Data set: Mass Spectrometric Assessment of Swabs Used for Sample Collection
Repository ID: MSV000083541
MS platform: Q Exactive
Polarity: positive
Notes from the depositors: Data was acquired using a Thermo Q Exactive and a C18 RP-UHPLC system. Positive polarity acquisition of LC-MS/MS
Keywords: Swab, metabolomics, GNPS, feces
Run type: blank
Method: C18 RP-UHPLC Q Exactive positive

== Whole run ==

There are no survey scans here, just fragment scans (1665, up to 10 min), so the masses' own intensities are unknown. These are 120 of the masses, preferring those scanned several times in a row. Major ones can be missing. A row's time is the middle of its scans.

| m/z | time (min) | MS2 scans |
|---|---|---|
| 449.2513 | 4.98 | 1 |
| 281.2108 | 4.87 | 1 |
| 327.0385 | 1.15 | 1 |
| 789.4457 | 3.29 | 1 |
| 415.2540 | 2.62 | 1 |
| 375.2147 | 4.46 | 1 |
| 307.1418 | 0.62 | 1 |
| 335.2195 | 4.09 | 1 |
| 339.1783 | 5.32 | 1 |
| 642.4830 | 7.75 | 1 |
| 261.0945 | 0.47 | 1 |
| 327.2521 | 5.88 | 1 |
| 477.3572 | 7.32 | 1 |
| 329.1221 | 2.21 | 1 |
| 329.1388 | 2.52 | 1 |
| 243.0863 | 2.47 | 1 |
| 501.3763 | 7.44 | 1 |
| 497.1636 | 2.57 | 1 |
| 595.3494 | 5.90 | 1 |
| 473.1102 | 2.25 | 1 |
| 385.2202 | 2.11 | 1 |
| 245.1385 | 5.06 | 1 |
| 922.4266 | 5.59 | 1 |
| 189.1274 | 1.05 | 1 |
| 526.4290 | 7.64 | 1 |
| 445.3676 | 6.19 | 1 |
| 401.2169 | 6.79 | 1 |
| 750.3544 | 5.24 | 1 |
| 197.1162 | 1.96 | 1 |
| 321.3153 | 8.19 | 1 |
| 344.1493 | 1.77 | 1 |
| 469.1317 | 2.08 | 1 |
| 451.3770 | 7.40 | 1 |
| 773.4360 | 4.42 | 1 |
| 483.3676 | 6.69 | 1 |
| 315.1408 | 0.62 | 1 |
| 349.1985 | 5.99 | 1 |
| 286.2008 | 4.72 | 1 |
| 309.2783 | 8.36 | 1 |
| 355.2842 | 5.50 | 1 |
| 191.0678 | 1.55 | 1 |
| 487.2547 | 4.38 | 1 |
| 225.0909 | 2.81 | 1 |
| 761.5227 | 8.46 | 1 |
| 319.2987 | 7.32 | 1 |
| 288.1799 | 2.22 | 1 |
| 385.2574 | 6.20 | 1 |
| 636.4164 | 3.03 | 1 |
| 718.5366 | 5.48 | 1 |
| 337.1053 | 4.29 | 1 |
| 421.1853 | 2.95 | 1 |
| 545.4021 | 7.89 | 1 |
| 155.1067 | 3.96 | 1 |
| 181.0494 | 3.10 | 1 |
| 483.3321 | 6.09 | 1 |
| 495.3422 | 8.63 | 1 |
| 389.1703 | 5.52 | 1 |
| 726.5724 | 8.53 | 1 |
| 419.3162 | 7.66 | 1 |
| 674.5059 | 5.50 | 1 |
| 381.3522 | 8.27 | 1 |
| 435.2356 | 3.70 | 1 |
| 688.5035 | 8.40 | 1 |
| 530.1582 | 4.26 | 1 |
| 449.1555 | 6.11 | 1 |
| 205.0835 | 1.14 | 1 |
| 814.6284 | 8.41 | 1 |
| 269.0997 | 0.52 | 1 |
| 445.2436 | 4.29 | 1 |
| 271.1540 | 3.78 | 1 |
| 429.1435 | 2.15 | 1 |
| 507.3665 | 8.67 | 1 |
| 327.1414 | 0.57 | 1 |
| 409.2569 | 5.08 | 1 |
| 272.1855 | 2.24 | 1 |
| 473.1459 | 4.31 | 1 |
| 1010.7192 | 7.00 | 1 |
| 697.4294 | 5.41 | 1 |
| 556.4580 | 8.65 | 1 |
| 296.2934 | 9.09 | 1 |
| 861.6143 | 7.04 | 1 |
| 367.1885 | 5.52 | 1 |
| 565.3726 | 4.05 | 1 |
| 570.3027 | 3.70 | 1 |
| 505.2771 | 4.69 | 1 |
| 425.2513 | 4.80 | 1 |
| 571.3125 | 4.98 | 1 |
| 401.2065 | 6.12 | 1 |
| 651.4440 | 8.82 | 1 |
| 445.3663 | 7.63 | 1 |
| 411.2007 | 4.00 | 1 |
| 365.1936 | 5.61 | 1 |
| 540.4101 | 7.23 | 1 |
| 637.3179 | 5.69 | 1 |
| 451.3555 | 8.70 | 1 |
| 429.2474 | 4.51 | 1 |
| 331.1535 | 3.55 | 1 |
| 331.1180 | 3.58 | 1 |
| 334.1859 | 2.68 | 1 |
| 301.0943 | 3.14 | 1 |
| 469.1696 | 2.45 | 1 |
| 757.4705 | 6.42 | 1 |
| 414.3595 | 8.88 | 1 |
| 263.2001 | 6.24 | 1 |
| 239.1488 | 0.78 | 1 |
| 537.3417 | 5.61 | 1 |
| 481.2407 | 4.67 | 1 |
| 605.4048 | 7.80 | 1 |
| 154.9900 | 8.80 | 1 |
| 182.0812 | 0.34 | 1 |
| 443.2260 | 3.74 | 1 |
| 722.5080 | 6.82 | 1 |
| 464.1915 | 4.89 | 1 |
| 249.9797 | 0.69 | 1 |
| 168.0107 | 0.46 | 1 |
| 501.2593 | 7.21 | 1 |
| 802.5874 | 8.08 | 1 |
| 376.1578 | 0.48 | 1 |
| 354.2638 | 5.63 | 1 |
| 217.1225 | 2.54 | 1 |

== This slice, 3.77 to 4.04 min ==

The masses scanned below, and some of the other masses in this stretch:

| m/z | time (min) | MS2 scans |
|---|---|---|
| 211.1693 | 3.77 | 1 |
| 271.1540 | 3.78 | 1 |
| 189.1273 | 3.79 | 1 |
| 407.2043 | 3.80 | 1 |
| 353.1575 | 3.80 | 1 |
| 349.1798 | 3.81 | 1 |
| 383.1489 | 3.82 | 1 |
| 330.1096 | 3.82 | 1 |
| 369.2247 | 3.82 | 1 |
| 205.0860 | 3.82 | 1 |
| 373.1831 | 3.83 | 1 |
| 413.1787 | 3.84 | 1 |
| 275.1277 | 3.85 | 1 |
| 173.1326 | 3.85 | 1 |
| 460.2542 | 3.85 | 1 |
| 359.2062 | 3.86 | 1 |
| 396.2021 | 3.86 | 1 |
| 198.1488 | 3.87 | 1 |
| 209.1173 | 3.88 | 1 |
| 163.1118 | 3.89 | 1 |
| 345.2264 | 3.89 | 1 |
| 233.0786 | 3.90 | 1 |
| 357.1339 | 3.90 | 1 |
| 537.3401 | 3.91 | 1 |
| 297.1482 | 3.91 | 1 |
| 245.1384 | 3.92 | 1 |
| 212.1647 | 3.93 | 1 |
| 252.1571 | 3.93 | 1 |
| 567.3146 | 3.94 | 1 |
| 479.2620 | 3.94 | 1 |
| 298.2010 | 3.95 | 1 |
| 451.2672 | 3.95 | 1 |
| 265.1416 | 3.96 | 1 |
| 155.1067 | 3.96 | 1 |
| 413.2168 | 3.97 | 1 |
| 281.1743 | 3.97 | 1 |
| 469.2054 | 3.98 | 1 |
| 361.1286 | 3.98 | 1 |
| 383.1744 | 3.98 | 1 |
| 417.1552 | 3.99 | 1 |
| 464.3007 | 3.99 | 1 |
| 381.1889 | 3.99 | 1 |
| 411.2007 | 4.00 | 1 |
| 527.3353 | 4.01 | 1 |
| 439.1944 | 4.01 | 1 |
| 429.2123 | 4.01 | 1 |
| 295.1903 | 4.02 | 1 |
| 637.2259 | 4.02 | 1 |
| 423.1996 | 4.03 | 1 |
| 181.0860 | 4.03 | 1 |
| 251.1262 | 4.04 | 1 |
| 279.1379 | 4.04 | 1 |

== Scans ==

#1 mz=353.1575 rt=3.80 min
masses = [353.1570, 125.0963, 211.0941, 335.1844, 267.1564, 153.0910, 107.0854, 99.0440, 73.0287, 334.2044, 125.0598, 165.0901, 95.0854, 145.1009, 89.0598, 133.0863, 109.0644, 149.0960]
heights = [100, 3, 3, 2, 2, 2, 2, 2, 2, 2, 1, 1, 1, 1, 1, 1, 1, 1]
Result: Tentative composition C16H26NaO7+. (p = 0.57).
Peaks: 353.1570: C16H26NaO7+ (precursor); 267.1564: C13H24NaO4+ (loss of C3H2O3); 211.0941: C9H16NaO4+; 153.0910: C9H13O2+; 149.0960: C10H13O+; 145.1009: C11H13+; 133.0863: C6H13O3+; 125.0963: C8H13O+; 125.0598: C7H9O2+; 109.0644: C7H9O+; 107.0854: C8H11+; 99.0440: C5H7O2+; 95.0854: C7H11+; 89.0598: C4H9O2+; 73.0287: C3H5O2+

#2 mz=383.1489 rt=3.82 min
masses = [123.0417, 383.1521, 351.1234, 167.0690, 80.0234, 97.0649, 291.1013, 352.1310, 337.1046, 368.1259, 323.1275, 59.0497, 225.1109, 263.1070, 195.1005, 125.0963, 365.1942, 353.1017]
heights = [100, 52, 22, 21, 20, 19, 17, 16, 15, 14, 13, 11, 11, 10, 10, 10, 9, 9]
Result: Mass differences fit CH4O to 351.1234, C2H4O2 to 323.1275. Fragments with one fitting formula: 125.0963 C8H13O+, 97.0649 C6H9O+, 59.0497 C3H7O+. No confident formula. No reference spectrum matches.

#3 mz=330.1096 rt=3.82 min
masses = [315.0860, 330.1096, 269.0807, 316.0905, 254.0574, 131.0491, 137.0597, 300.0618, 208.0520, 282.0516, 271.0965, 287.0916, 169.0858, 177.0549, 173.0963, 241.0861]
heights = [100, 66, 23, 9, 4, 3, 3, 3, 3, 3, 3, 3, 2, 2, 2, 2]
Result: Ranked ion formulas (unconfirmed): C14H21NO6P+, score 0.45. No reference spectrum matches.

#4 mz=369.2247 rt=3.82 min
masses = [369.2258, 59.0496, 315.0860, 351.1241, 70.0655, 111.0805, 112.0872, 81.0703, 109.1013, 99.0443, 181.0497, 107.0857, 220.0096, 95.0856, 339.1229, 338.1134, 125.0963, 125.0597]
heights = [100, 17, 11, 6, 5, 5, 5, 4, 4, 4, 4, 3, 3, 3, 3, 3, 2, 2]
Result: Fragments with one fitting formula: 125.0963 C8H13O+, 125.0597 C7H9O2+, 112.0872 C5H10N3+, 111.0805 C7H11O+, 109.1013 C8H13+, 107.0857 C8H11+, 99.0443 C5H7O2+, 95.0856 C7H11+, 81.0703 C6H9+, 70.0655 C4H8N+, 59.0496 C3H7O+. Possible markers: 70.0655 (proline immonium). No confident formula. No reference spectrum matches.

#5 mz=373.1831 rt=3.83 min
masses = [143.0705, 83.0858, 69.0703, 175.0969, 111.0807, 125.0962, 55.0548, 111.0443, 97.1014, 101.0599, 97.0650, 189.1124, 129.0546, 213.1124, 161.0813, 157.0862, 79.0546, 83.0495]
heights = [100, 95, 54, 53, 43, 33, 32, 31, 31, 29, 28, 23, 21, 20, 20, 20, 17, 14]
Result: Fragments with one fitting formula: 157.0862 C8H13O3+, 143.0705 C7H11O3+, 129.0546 C6H9O3+, 125.0962 C8H13O+, 111.0807 C7H11O+, 111.0443 C6H7O2+, 101.0599 C5H9O2+, 97.1014 C7H13+, 97.0650 C6H9O+, 83.0858 C6H11+, 83.0495 C5H7O+, 79.0546 C6H7+, 69.0703 C5H9+, 55.0548 C4H7+. Ranked ion formulas (unconfirmed): C16H30NaO8+, score 0.26. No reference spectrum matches.

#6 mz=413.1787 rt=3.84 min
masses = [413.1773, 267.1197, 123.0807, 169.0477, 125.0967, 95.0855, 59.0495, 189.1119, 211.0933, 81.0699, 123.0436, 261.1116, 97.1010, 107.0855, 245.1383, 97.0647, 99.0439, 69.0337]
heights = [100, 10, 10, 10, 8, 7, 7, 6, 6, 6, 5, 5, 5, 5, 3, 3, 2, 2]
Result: C18H30NaO9+; most likely C18H30O9 as [M+Na]+. No structure assigned. A better scan would help confirm this. (p = 0.74).
Peaks: 413.1773: C18H30NaO9+ (precursor); 267.1197: C12H20NaO5+; 261.1116: C15H17O4+; 245.1383: C12H21O5+; 211.0933: C9H16NaO4+; 189.1119: C9H17O4+; 169.0477: C6H10NaO4+; 125.0967: C8H13O+; 123.0807: C8H11O+; 123.0436: C7H7O2+; 107.0855: C8H11+; 99.0439: C5H7O2+; 97.1010: C7H13+; 97.0647: C6H9O+; 95.0855: C7H11+; 81.0699: C6H9+; 69.0337: C4H5O+; 59.0495: C3H7O+

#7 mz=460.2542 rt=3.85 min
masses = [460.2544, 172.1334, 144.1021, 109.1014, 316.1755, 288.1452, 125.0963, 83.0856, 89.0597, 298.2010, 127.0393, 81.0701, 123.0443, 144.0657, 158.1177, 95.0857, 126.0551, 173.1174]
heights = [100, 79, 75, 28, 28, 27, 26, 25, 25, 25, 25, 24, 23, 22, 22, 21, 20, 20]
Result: Tentative composition C22H38NO9+. A better scan would help confirm this. (p = 0.77).
Peaks: 460.2544: C22H38NO9+ (precursor); 316.1755: C15H26NO6+; 298.2010: C16H28NO4+; 288.1452: C13H22NO6+; 173.1174: C9H17O3+; 172.1334: C9H18NO2+; 158.1177: C8H16NO2+; 144.1021: C7H14NO2+; 144.0657: C6H10NO3+; 127.0393: C6H7O3+; 126.0551: C6H8NO2+; 125.0963: C8H13O+; 123.0443: C7H7O2+; 109.1014: C8H13+; 95.0857: C7H11+; 89.0597: C4H9O2+; 83.0856: C6H11+; 81.0701: C6H9+

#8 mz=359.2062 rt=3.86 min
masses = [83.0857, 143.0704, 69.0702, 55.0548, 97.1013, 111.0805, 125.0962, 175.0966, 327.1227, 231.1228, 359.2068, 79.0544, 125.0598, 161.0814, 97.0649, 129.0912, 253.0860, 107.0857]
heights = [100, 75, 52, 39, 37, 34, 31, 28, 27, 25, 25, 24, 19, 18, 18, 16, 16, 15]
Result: Tentative composition C18H31O7+. (p = 0.57).
Chance of each structure for C18H30O7 [M+H]+: 9-[(8-carboxyoctanoyl)oxy]-9-oxononanoic acid, O=C(O)CCCCCCCC(=O)OC(=O)CCCCCCCC(=O)O: 0.16; none of these: 0.84
Peaks: 359.2068: C18H31O7+ (precursor); 231.1228: C11H19O5+; 175.0966: C8H15O4+; 161.0814: C7H13O4+; 143.0704: C7H11O3+; 129.0912: C7H13O2+; 125.0962: C8H13O+; 125.0598: C7H9O2+; 111.0805: C7H11O+; 107.0857: C8H11+; 97.1013: C7H13+; 97.0649: C6H9O+; 83.0857: C6H11+; 79.0544: C6H7+; 69.0702: C5H9+; 55.0548: C4H7+

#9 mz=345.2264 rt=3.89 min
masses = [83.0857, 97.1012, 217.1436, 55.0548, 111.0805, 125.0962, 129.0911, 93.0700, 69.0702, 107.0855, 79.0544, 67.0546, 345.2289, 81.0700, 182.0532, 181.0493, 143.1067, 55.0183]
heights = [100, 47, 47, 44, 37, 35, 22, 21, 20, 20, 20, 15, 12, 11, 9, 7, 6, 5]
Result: Tentative composition C18H33O6+.
Peaks: 345.2289: C18H33O6+ (precursor); 217.1436: C11H21O4+; 181.0493: C9H9O4+; 143.1067: C8H15O2+; 129.0911: C7H13O2+; 125.0962: C8H13O+; 111.0805: C7H11O+; 107.0855: C8H11+; 97.1012: C7H13+; 93.0700: C7H9+; 83.0857: C6H11+; 81.0700: C6H9+; 79.0544: C6H7+; 69.0702: C5H9+; 67.0546: C5H7+; 55.0548: C4H7+; 55.0183: C3H3O+

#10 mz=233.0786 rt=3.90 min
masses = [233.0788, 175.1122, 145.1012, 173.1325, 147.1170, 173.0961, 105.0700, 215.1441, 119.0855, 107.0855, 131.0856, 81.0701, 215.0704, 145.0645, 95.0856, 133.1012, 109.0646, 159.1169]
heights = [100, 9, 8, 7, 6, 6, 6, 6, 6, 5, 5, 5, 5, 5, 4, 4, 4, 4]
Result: Tentative composition C11H14NaO4+. (p = 0.59).
Peaks: 233.0788: C11H14NaO4+ (precursor); 145.0645: C10H9O+; 131.0856: C10H11+; 119.0855: C9H11+; 109.0646: C7H9O+; 107.0855: C8H11+; 105.0700: C8H9+; 95.0856: C7H11+; 81.0701: C6H9+

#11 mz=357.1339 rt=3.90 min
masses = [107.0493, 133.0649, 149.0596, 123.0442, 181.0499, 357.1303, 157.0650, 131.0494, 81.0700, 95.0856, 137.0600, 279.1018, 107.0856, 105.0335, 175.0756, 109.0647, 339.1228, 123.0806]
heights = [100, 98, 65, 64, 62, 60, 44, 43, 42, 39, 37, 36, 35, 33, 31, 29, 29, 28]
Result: Mass differences fit H2O to 339.1228. Ranked ion formulas (unconfirmed): C20H21O6+, score 0.88. Assuming C20H21O6+: fragments: 339.1228 C20H19O5+, 279.1018 C18H15O3+, 181.0499 C9H9O4+, 175.0756 C11H11O2+, 157.0650 C11H9O+, 149.0596 C9H9O2+, 137.0600 C8H9O2+, 133.0649 C9H9O+, 131.0494 C9H7O+, 123.0806 C8H11O+, 123.0442 C7H7O2+, 109.0647 C7H9O+, 107.0856 C8H11+, 107.0493 C7H7O+, 105.0335 C7H5O+, 95.0856 C7H11+, 81.0700 C6H9+. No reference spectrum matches.

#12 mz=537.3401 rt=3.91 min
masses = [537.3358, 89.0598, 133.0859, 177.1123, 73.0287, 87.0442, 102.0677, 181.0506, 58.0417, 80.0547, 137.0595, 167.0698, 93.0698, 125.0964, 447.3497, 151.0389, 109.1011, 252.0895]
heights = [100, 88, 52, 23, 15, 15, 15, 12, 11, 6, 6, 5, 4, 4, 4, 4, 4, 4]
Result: Fragments with one fitting formula: 133.0859 C6H13O3+, 89.0598 C4H9O2+, 87.0442 C4H7O2+, 73.0287 C3H5O2+. Possible markers: 133.0859 (polyethylene glycol unit), 89.0598 (polyethylene glycol unit). No confident formula. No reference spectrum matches.

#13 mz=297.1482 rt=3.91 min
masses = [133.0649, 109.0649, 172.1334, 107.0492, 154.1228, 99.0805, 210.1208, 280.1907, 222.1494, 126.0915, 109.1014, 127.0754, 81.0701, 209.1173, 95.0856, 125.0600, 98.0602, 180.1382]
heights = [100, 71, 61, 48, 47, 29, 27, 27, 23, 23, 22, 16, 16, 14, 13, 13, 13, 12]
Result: Tentative composition C19H21O3+. (p = 0.83).
Chance of each structure for C19H20O3 [M+H]+: 1,7-bis(4-hydroxyphenyl)-6-hepten-3-one, O=C(CCC=Cc1ccc(O)cc1)CCc1ccc(O)cc1: 0.14; none of these: 0.86
Peaks: 209.1173: C12H17O3+ (loss of C7H4); 133.0649: C9H9O+; 127.0754: C7H11O2+; 125.0600: C7H9O2+; 109.1014: C8H13+; 109.0649: C7H9O+; 107.0492: C7H7O+; 99.0805: C6H11O+; 95.0856: C7H11+; 81.0701: C6H9+

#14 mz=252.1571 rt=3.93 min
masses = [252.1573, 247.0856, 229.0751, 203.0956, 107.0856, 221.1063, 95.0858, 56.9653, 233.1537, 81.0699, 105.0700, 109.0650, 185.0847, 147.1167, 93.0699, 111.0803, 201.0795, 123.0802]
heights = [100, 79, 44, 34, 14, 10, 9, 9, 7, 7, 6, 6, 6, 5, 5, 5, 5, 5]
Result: Fragments with one fitting formula: 111.0803 C7H11O+, 95.0858 C7H11+, 81.0699 C6H9+. No confident formula. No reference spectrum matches.

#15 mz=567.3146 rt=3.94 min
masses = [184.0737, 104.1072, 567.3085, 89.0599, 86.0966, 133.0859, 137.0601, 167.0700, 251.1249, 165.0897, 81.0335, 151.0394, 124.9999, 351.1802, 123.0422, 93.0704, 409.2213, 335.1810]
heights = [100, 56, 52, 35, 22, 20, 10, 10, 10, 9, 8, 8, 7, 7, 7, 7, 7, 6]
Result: Fragments with one fitting formula: 137.0601 C8H9O2+, 133.0859 C6H13O3+, 104.1072 C5H14NO+, 93.0704 C7H9+, 89.0599 C4H9O2+, 86.0966 C5H12N+, 81.0335 C5H5O+. Possible markers: 133.0859 (polyethylene glycol unit), 104.1072 (choline), 89.0599 (polyethylene glycol unit). No confident formula. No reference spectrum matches.

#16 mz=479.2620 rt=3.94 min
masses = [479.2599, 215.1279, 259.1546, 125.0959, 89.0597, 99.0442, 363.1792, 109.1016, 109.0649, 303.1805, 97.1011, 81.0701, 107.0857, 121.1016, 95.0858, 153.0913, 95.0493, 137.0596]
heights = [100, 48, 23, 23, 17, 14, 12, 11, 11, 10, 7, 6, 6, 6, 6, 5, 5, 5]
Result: Fragments with one fitting formula: 109.1016 C8H13+, 109.0649 C7H9O+, 107.0857 C8H11+, 99.0442 C5H7O2+, 97.1011 C7H13+, 95.0858 C7H11+, 95.0493 C6H7O+, 89.0597 C4H9O2+, 81.0701 C6H9+. Possible markers: 89.0597 (polyethylene glycol unit). Ranked ion formulas (unconfirmed): C26H39O8+, score 0.24. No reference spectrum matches.

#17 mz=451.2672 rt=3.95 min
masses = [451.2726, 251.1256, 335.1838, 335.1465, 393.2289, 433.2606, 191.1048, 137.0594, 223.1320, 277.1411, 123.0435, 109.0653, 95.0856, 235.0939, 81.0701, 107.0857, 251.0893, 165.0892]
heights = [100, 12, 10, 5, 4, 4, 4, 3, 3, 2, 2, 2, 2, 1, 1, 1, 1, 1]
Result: Fragments with one fitting formula: 109.0653 C7H9O+, 107.0857 C8H11+, 95.0856 C7H11+, 81.0701 C6H9+. Ranked ion formulas (unconfirmed): C23H40NaO7+, score 0.09. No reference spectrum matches.

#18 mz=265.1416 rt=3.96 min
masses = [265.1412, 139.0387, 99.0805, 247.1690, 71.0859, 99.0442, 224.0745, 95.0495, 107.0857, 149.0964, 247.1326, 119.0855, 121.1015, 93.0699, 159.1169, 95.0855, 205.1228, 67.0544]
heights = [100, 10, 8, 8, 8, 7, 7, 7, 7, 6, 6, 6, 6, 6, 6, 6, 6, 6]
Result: Tentative composition C13H22NaO4+. A better scan would help confirm this. (p = 0.70).
Peaks: 265.1412: C13H22NaO4+ (precursor); 205.1228: C13H17O2+; 159.1169: C12H15+; 149.0964: C10H13O+; 139.0387: C7H7O3+; 119.0855: C9H11+; 107.0857: C8H11+; 99.0805: C6H11O+; 99.0442: C5H7O2+; 95.0855: C7H11+; 95.0495: C6H7O+; 93.0699: C7H9+; 71.0859: C5H11+; 67.0544: C5H7+

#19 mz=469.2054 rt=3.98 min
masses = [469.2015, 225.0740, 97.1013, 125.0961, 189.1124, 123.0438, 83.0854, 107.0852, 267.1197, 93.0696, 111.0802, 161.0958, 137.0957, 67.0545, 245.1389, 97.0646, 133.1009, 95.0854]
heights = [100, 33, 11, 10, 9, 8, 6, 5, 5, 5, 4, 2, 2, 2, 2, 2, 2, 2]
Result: Fragments with one fitting formula: 133.1009 C10H13+, 125.0961 C8H13O+, 107.0852 C8H11+, 97.1013 C7H13+, 97.0646 C6H9O+, 95.0854 C7H11+, 93.0696 C7H9+, 83.0854 C6H11+, 67.0545 C5H7+. No confident formula. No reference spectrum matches.

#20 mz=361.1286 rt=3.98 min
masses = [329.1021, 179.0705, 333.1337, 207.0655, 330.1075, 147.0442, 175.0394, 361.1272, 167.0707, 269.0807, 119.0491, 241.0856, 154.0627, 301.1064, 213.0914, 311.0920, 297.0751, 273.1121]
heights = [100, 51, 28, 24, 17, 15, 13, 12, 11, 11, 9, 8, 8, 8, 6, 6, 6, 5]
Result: C19H21O7+; most likely C19H20O7 as [M+H]+. No structure assigned. (p = 0.75).
Peaks: 361.1272: C19H21O7+ (precursor); 333.1337: C18H21O6+ (loss of CO); 329.1021: C18H17O6+ (loss of CH4O); 311.0920: C18H15O5+; 301.1064: C17H17O5+ (loss of C2H4O2); 297.0751: C17H13O5+; 273.1121: C16H17O4+ (loss of C3H4O3); 269.0807: C16H13O4+ (loss of C3H8O3); 241.0856: C15H13O3+; 213.0914: C14H13O2+; 207.0655: C11H11O4+; 179.0705: C10H11O3+; 175.0394: C10H7O3+; 167.0707: C9H11O3+; 147.0442: C9H7O2+; 119.0491: C8H7O+

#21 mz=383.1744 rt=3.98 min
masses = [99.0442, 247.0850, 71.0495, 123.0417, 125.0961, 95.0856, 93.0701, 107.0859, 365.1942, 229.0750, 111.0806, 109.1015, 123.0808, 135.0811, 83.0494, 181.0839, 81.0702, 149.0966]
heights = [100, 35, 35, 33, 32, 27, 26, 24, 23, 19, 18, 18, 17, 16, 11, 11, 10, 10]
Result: Fragments with one fitting formula: 149.0966 C10H13O+, 135.0811 C9H11O+, 125.0961 C8H13O+, 123.0808 C8H11O+, 111.0806 C7H11O+, 109.1015 C8H13+, 107.0859 C8H11+, 99.0442 C5H7O2+, 95.0856 C7H11+, 93.0701 C7H9+, 83.0494 C5H7O+, 81.0702 C6H9+, 71.0495 C4H7O+. Ranked ion formulas (unconfirmed): C17H27N4O4S+, score 0.10. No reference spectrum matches.

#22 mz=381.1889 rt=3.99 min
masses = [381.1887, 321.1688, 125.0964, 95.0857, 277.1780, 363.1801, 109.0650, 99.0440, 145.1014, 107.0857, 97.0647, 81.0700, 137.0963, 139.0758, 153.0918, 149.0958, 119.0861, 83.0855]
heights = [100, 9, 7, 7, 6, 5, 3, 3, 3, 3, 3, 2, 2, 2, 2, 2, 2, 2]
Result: Mass differences fit H2O to 363.1801, C2H4O2 to 321.1688. Ranked ion formulas (unconfirmed): C20H29O7+, score 0.71. Top candidate: [M+H]+ of C20H28O7. Assuming C20H29O7+: assigned ions: 363.1801 C20H27O6+, 321.1688 C18H25O5+, 153.0918 C9H13O2+, 149.0958 C10H13O+, 145.1014 C11H13+, 139.0758 C8H11O2+, 137.0963 C9H13O+, 125.0964 C8H13O+, 119.0861 C9H11+, 109.0650 C7H9O+, 107.0857 C8H11+, 99.0440 C5H7O2+, 97.0647 C6H9O+, 95.0857 C7H11+, 83.0855 C6H11+, 81.0700 C6H9+. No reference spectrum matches.

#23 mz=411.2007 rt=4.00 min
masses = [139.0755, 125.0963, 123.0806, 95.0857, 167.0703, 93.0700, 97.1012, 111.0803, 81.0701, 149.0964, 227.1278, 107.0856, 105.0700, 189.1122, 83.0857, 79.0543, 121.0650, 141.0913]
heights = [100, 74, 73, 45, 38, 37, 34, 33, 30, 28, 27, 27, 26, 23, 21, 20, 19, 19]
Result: Ranked ion formulas (unconfirmed): C21H31O8+, score 0.83. Top candidate: [M+H]+ of C21H30O8. Assuming C21H31O8+: fragment formulas: 227.1278 C12H19O4+, 189.1122 C9H17O4+, 167.0703 C9H11O3+, 149.0964 C10H13O+, 141.0913 C8H13O2+, 139.0755 C8H11O2+, 125.0963 C8H13O+, 123.0806 C8H11O+, 121.0650 C8H9O+, 111.0803 C7H11O+, 107.0856 C8H11+, 105.0700 C8H9+, 97.1012 C7H13+, 95.0857 C7H11+, 93.0700 C7H9+, 83.0857 C6H11+, 81.0701 C6H9+, 79.0543 C6H7+. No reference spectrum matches. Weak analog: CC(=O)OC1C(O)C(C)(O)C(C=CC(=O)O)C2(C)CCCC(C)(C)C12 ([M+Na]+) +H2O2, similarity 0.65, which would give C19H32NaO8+.

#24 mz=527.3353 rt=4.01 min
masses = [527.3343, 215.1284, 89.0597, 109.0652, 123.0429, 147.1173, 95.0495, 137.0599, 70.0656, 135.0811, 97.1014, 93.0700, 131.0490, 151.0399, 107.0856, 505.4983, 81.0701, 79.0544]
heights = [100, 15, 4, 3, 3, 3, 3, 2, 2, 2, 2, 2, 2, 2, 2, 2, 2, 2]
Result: Fragments with one fitting formula: 147.1173 C11H15+, 135.0811 C9H11O+, 109.0652 C7H9O+, 107.0856 C8H11+, 97.1014 C7H13+, 95.0495 C6H7O+, 93.0700 C7H9+, 89.0597 C4H9O2+, 81.0701 C6H9+, 79.0544 C6H7+, 70.0656 C4H8N+. Possible markers: 89.0597 (polyethylene glycol unit), 70.0656 (proline immonium). No confident formula. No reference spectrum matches.

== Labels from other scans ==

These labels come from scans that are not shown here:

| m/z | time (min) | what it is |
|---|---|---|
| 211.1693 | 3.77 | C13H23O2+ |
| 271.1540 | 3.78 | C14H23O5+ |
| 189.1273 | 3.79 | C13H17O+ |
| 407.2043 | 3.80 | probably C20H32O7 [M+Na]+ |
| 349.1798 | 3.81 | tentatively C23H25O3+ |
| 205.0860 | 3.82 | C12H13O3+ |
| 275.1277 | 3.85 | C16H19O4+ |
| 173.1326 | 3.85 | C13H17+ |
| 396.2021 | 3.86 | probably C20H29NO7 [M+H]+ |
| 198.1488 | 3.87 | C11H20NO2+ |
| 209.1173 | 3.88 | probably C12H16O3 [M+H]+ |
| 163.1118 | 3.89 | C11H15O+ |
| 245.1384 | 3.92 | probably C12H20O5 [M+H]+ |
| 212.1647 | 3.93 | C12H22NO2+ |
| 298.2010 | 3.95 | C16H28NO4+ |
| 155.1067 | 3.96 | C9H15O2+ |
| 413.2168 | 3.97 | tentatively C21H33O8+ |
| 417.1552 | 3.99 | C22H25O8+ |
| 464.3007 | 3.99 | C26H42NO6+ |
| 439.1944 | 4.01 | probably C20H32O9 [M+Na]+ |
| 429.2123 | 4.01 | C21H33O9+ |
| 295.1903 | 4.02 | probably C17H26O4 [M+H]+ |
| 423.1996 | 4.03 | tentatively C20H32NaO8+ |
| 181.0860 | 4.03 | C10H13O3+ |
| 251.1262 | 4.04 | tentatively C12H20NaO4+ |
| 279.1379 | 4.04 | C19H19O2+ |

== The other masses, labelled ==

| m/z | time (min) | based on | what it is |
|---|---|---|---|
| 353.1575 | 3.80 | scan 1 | tentatively C16H26NaO7+ |
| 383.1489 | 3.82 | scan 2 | unassigned |
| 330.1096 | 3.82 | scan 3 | unassigned |
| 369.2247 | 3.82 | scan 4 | unassigned |
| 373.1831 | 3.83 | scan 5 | unassigned |
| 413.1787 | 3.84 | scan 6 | probably C18H30O9 [M+Na]+ |
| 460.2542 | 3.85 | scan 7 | tentatively C22H38NO9+ |
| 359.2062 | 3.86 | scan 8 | tentatively C18H31O7+ |
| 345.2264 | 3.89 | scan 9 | tentatively C18H33O6+ |
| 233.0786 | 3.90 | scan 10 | tentatively C11H14NaO4+ |
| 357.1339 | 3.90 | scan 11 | unassigned |
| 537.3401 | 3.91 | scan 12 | unassigned |
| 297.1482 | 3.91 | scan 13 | tentatively C19H21O3+ |
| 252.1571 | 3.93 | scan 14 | unassigned |
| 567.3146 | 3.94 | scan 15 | unassigned |
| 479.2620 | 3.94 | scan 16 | unassigned |
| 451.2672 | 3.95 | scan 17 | unassigned |
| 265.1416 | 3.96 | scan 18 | tentatively C13H22NaO4+ |
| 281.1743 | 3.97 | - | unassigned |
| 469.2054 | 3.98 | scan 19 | unassigned |
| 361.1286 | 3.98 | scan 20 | probably C19H20O7 [M+H]+ |
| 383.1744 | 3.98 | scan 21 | unassigned |
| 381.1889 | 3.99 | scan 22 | unassigned |
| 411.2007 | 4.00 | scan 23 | unassigned |
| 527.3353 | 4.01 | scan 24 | unassigned |
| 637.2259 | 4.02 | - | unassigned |